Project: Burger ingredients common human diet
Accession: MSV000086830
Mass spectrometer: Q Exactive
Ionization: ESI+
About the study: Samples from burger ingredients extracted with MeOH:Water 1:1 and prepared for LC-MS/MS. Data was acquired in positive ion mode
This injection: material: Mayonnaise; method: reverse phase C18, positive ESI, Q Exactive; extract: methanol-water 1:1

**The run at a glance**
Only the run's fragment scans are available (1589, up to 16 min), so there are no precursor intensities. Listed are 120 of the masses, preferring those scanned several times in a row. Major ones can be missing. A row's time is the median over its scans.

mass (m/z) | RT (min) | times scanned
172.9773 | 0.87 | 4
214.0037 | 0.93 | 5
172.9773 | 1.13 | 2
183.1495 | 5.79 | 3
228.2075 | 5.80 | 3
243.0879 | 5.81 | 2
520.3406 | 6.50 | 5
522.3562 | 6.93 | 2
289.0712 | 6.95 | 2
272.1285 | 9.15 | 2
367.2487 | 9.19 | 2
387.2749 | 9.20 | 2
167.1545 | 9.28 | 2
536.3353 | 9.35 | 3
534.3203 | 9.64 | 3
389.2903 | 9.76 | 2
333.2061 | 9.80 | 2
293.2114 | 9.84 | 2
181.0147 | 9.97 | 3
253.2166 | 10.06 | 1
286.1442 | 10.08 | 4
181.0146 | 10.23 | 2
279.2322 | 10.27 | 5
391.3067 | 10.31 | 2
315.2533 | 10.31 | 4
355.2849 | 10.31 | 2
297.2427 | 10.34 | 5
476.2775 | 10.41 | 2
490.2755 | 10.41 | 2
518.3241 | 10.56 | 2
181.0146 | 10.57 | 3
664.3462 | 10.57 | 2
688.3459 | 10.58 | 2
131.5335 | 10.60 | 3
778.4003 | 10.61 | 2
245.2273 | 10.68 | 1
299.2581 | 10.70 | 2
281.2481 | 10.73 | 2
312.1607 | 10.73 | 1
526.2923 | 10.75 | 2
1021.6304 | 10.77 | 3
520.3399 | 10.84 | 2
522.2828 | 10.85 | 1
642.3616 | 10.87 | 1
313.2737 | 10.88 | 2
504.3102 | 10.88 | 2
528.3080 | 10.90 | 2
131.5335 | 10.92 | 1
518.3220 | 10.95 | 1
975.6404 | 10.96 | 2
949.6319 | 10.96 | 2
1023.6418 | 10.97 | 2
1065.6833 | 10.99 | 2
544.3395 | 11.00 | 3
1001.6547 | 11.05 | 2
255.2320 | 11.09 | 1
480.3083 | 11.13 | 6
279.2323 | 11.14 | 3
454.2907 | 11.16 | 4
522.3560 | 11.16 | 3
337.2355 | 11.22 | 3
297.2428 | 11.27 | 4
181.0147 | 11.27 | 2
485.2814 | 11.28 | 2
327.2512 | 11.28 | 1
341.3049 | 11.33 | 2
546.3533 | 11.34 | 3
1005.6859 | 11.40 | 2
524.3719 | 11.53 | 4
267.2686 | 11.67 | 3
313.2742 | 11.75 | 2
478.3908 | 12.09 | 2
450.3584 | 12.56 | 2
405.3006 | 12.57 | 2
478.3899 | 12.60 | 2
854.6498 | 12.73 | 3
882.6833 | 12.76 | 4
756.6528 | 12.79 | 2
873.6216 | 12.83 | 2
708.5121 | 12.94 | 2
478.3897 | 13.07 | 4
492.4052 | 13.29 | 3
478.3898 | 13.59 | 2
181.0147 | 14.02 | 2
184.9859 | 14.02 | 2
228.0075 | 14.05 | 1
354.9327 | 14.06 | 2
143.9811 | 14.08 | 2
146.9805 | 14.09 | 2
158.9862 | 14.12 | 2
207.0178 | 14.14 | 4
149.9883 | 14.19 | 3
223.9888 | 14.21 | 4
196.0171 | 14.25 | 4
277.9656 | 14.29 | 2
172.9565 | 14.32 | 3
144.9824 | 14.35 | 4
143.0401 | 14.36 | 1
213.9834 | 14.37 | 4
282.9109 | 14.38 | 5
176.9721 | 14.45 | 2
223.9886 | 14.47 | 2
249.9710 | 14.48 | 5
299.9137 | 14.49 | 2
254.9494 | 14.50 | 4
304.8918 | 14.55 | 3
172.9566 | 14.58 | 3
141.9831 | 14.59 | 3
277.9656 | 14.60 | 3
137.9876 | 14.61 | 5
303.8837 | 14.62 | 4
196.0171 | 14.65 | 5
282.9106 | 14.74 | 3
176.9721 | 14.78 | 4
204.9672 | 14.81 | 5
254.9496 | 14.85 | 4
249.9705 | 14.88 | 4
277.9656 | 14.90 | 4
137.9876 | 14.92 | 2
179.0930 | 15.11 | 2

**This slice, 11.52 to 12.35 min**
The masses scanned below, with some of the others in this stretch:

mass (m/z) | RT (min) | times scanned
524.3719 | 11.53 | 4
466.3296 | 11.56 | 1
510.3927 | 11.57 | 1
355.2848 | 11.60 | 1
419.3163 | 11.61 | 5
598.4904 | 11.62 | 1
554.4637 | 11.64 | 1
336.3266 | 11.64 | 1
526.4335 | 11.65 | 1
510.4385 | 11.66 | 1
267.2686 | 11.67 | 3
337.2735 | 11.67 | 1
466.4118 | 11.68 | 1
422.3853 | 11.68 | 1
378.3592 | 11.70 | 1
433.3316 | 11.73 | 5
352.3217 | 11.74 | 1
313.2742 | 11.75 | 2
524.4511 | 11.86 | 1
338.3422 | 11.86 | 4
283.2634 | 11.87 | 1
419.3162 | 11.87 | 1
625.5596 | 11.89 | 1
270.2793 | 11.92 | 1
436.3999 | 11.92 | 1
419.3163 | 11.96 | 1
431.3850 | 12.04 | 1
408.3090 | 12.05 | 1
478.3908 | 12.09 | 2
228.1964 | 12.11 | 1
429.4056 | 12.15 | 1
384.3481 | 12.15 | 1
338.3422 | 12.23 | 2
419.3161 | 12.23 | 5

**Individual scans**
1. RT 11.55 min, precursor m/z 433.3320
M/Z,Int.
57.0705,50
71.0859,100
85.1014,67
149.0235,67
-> Ion formula C27H45O4+; adduct and structure open. Confidence 1.00. Class: Benzene and substituted derivatives.
Assigned peaks: 57.0705 C4H9+; 71.0859 C5H11+; 85.1014 C6H13+; 149.0235 C8H5O3+

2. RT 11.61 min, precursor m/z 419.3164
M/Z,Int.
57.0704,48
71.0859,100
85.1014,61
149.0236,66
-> Formula C26H42O4 ([M+H]+), rings plus double bonds: 6. No structure assigned.
Assigned peaks: 57.0704 C4H9+; 71.0859 C5H11+; 85.1014 C6H13+; 149.0236 C8H5O3+

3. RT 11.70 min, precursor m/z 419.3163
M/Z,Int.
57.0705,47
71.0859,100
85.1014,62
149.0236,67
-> C26H43O4+ fits the precursor's mass; [M+H]+ of C26H42O4. Structure not assigned.
Assigned peaks: 57.0705 C4H9+; 71.0859 C5H11+; 85.1014 C6H13+; 149.0236 C8H5O3+

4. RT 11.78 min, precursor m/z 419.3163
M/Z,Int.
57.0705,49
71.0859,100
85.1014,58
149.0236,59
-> Formula only (level 4): C26H42O4, [M+H]+.
Assigned peaks: 57.0705 C4H9+; 71.0859 C5H11+; 85.1014 C6H13+; 149.0236 C8H5O3+

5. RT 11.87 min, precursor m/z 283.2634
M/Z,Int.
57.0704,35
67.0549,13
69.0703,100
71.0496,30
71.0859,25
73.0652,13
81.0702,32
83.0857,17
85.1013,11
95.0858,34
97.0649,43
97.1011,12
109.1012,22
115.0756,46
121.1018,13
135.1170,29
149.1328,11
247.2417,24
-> C18H35O2+; most likely C18H34O2 as [M+H]+. No structure assigned. Confidence 0.84.
Assigned peaks: 57.0704 C4H9+; 67.0549 C5H7+; 69.0703 C5H9+; 71.0496 C4H7O+; 71.0859 C5H11+; 73.0652 C4H9O+; 81.0702 C6H9+; 83.0857 C6H11+; 85.1013 C6H13+; 95.0858 C7H11+; 97.0649 C6H9O+; 97.1011 C7H13+; 109.1012 C8H13+; 115.0756 C6H11O2+; 121.1018 C9H13+; 135.1170 C10H15+; 149.1328 C11H17+; 247.2417 C18H31+ loss of 2 H2O
Chance of each structure for C18H34O2 [M+H]+: dodecyl hex-5-enoate, C=CCCCC(=O)OCCCCCCCCCCCC, p=24%; dodecyl 2-methylpent-4-enoate, C=CCC(C)C(=O)OCCCCCCCCCCCC, p=4%; other, p=72%

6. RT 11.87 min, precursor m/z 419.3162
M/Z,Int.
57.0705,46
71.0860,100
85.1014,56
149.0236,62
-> Formula C26H42O4 ([M+H]+), rings plus double bonds: 6. No structure assigned.
Assigned peaks: 57.0705 C4H9+; 71.0860 C5H11+; 85.1014 C6H13+; 149.0236 C8H5O3+

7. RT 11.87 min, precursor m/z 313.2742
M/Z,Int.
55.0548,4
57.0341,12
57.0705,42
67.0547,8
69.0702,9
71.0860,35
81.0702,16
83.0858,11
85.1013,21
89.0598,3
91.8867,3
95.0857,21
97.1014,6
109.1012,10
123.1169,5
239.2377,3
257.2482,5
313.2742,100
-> Ion formula C19H37O3+; adduct and structure open. Confidence 1.00. Class: Glycerolipids.
Assigned peaks: 55.0548 C4H7+; 57.0341 C3H5O+; 57.0705 C4H9+; 67.0547 C5H7+; 69.0702 C5H9+; 71.0860 C5H11+; 81.0702 C6H9+; 83.0858 C6H11+; 85.1013 C6H13+; 95.0857 C7H11+; 97.1014 C7H13+; 109.1012 C8H13+; 123.1169 C9H15+; 239.2377 C16H31O+ loss of C3H6O2; 257.2482 C16H33O2+ loss of C3H4O; 313.2742 C19H37O3+ precursor

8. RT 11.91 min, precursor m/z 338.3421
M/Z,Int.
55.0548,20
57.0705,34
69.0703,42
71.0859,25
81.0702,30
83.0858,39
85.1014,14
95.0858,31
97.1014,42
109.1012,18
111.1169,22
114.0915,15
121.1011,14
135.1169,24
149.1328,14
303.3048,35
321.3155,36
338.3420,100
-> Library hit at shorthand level: FA 22:1 amide | C22H43NO | [M+H]+. Class: fatty acid amide.
Assigned peaks: 55.0548 C4H7+; 57.0705 C4H9+; 69.0703 C5H9+; 71.0859 C5H11+; 81.0702 C6H9+; 83.0858 C6H11+; 85.1014 C6H13+; 95.0858 C7H11+; 97.1014 C7H13+; 109.1012 C8H13+; 111.1169 C8H15+; 114.0915 C6H12NO+; 121.1011 C9H13+; 135.1169 C10H15+; 149.1328 C11H17+; 303.3048 C22H39+ loss of H2O + NH3; 321.3155 C22H41O+ loss of NH3; 338.3420 C22H44NO+ precursor

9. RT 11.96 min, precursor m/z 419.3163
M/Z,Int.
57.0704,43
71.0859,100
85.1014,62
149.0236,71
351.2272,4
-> Best formula C26H42O4 as [M+H]+; not identified further.
Assigned peaks: 57.0704 C4H9+; 71.0859 C5H11+; 85.1014 C6H13+; 149.0236 C8H5O3+

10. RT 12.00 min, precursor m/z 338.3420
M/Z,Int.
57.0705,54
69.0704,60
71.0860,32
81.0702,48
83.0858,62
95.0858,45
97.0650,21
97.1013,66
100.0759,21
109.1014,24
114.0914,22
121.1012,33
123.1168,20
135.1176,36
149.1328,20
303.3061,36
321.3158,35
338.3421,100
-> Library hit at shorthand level: FA 22:1 amide | C22H43NO | [M+H]+. (fatty acid amide).
Assigned peaks: 57.0705 C4H9+; 69.0704 C5H9+; 71.0860 C5H11+; 81.0702 C6H9+; 83.0858 C6H11+; 95.0858 C7H11+; 97.0650 C6H9O+; 97.1013 C7H13+; 100.0759 C5H10NO+; 109.1014 C8H13+; 114.0914 C6H12NO+; 121.1012 C9H13+; 123.1168 C9H15+; 135.1176 C10H15+; 149.1328 C11H17+; 303.3061 C22H39+ loss of H2O + NH3; 321.3158 C22H41O+ loss of NH3; 338.3421 C22H44NO+ precursor

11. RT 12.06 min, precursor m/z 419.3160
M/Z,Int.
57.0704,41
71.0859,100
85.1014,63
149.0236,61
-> Level 4: C26H43O4+.
Assigned peaks: 57.0704 C4H9+; 71.0859 C5H11+; 85.1014 C6H13+; 149.0236 C8H5O3+

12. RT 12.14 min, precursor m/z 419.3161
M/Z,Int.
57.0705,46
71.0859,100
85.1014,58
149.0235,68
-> C26H43O4+ fits the precursor's mass; [M+H]+ of C26H42O4. Structure not assigned.
Assigned peaks: 57.0705 C4H9+; 71.0859 C5H11+; 85.1014 C6H13+; 149.0235 C8H5O3+

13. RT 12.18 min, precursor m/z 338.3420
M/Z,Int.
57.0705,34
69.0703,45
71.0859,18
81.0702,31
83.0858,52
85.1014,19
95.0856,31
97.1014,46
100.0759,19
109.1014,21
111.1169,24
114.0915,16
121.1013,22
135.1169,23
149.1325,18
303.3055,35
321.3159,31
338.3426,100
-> Lipid FA 22:1 amide (C22H43NO, [M+H]+), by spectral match. Compound class: fatty acid amide.
Assigned peaks: 57.0705 C4H9+; 69.0703 C5H9+; 71.0859 C5H11+; 81.0702 C6H9+; 83.0858 C6H11+; 85.1014 C6H13+; 95.0856 C7H11+; 97.1014 C7H13+; 100.0759 C5H10NO+; 109.1014 C8H13+; 111.1169 C8H15+; 114.0915 C6H12NO+; 121.1013 C9H13+; 135.1169 C10H15+; 149.1325 C11H17+; 303.3055 C22H39+ loss of H2O + NH3; 321.3159 C22H41O+ loss of NH3; 338.3426 C22H44NO+ precursor

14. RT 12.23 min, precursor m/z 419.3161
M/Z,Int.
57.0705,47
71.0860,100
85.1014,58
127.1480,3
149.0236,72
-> Best formula C26H42O4 as [M+H]+; not identified further.
Assigned peaks: 57.0705 C4H9+; 71.0860 C5H11+; 85.1014 C6H13+; 149.0236 C8H5O3+

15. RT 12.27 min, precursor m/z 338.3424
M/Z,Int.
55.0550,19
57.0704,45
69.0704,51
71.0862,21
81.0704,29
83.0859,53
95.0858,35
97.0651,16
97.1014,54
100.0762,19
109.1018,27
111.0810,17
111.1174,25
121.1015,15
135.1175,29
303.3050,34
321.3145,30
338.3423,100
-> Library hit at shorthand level: FA 22:1 amide | C22H43NO | [M+H]+. Compound class: fatty acid amide.
Assigned peaks: 55.0550 C4H7+; 57.0704 C4H9+; 69.0704 C5H9+; 71.0862 C5H11+; 81.0704 C6H9+; 83.0859 C6H11+; 95.0858 C7H11+; 97.0651 C6H9O+; 97.1014 C7H13+; 100.0762 C5H10NO+; 109.1018 C8H13+; 111.0810 C7H11O+; 111.1174 C8H15+; 121.1015 C9H13+; 135.1175 C10H15+; 303.3050 C22H39+ loss of H2O + NH3; 338.3423 C22H44NO+ precursor

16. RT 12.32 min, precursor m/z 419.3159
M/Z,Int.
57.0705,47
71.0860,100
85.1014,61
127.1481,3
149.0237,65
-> The ion is best explained as C26H43O4+.
Assigned peaks: 57.0705 C4H9+; 71.0860 C5H11+; 85.1014 C6H13+; 149.0237 C8H5O3+

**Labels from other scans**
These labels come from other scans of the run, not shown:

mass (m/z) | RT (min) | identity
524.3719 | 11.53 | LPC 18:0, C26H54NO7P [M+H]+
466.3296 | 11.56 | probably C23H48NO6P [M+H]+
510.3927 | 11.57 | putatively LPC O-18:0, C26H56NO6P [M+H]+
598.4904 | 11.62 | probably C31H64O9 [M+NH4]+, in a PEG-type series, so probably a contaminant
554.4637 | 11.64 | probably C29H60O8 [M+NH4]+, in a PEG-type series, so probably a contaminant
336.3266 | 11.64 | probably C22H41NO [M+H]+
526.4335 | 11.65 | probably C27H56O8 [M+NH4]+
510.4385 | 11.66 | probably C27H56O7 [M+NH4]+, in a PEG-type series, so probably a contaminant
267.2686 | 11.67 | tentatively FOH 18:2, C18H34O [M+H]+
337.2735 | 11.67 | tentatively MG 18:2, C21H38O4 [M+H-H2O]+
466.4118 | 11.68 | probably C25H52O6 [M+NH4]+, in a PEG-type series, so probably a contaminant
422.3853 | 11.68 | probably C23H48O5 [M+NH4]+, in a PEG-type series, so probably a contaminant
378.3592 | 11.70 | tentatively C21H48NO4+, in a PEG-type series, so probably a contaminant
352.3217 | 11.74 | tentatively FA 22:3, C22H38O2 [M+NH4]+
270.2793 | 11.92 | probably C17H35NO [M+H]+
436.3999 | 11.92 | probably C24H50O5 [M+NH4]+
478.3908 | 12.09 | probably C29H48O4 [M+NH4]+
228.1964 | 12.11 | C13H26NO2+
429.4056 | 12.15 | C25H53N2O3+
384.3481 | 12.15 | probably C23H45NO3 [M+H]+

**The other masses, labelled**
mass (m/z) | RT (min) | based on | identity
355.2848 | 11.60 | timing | probably [M+H]+ of the molecule that gives 337.2735 (tentatively MG 18:2)
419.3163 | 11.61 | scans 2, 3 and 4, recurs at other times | probably C26H42O4 [M+H]+ (perhaps background, or a peak's tail)
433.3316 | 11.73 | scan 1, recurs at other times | C27H45O4+ (perhaps background, or a peak's tail)
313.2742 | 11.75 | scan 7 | C19H37O3+
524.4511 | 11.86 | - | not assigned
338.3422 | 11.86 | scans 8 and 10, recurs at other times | putatively FA 22:1 amide, C22H43NO [M+H]+, usually a lab contaminant (perhaps background, or a peak's tail)
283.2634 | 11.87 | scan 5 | probably C18H34O2 [M+H]+
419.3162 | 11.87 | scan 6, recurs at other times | probably C26H42O4 [M+H]+ (perhaps background, or a peak's tail)
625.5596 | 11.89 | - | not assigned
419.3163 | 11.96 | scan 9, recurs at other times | probably C26H42O4 [M+H]+ (perhaps background, or a peak's tail)
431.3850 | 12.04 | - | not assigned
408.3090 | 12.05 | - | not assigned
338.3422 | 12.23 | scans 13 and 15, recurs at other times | putatively FA 22:1 amide, C22H43NO [M+H]+, usually a lab contaminant (perhaps background, or a peak's tail)
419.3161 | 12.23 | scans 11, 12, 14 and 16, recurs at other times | probably C26H42O4 [M+H]+ (perhaps background, or a peak's tail)

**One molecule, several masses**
- At 11.67 min, 2 masses probably come from one molecule, tentatively MG 18:2 (C21H38O4): 337.2735 [M+H-H2O]+ and 355.2848 [M+H]+.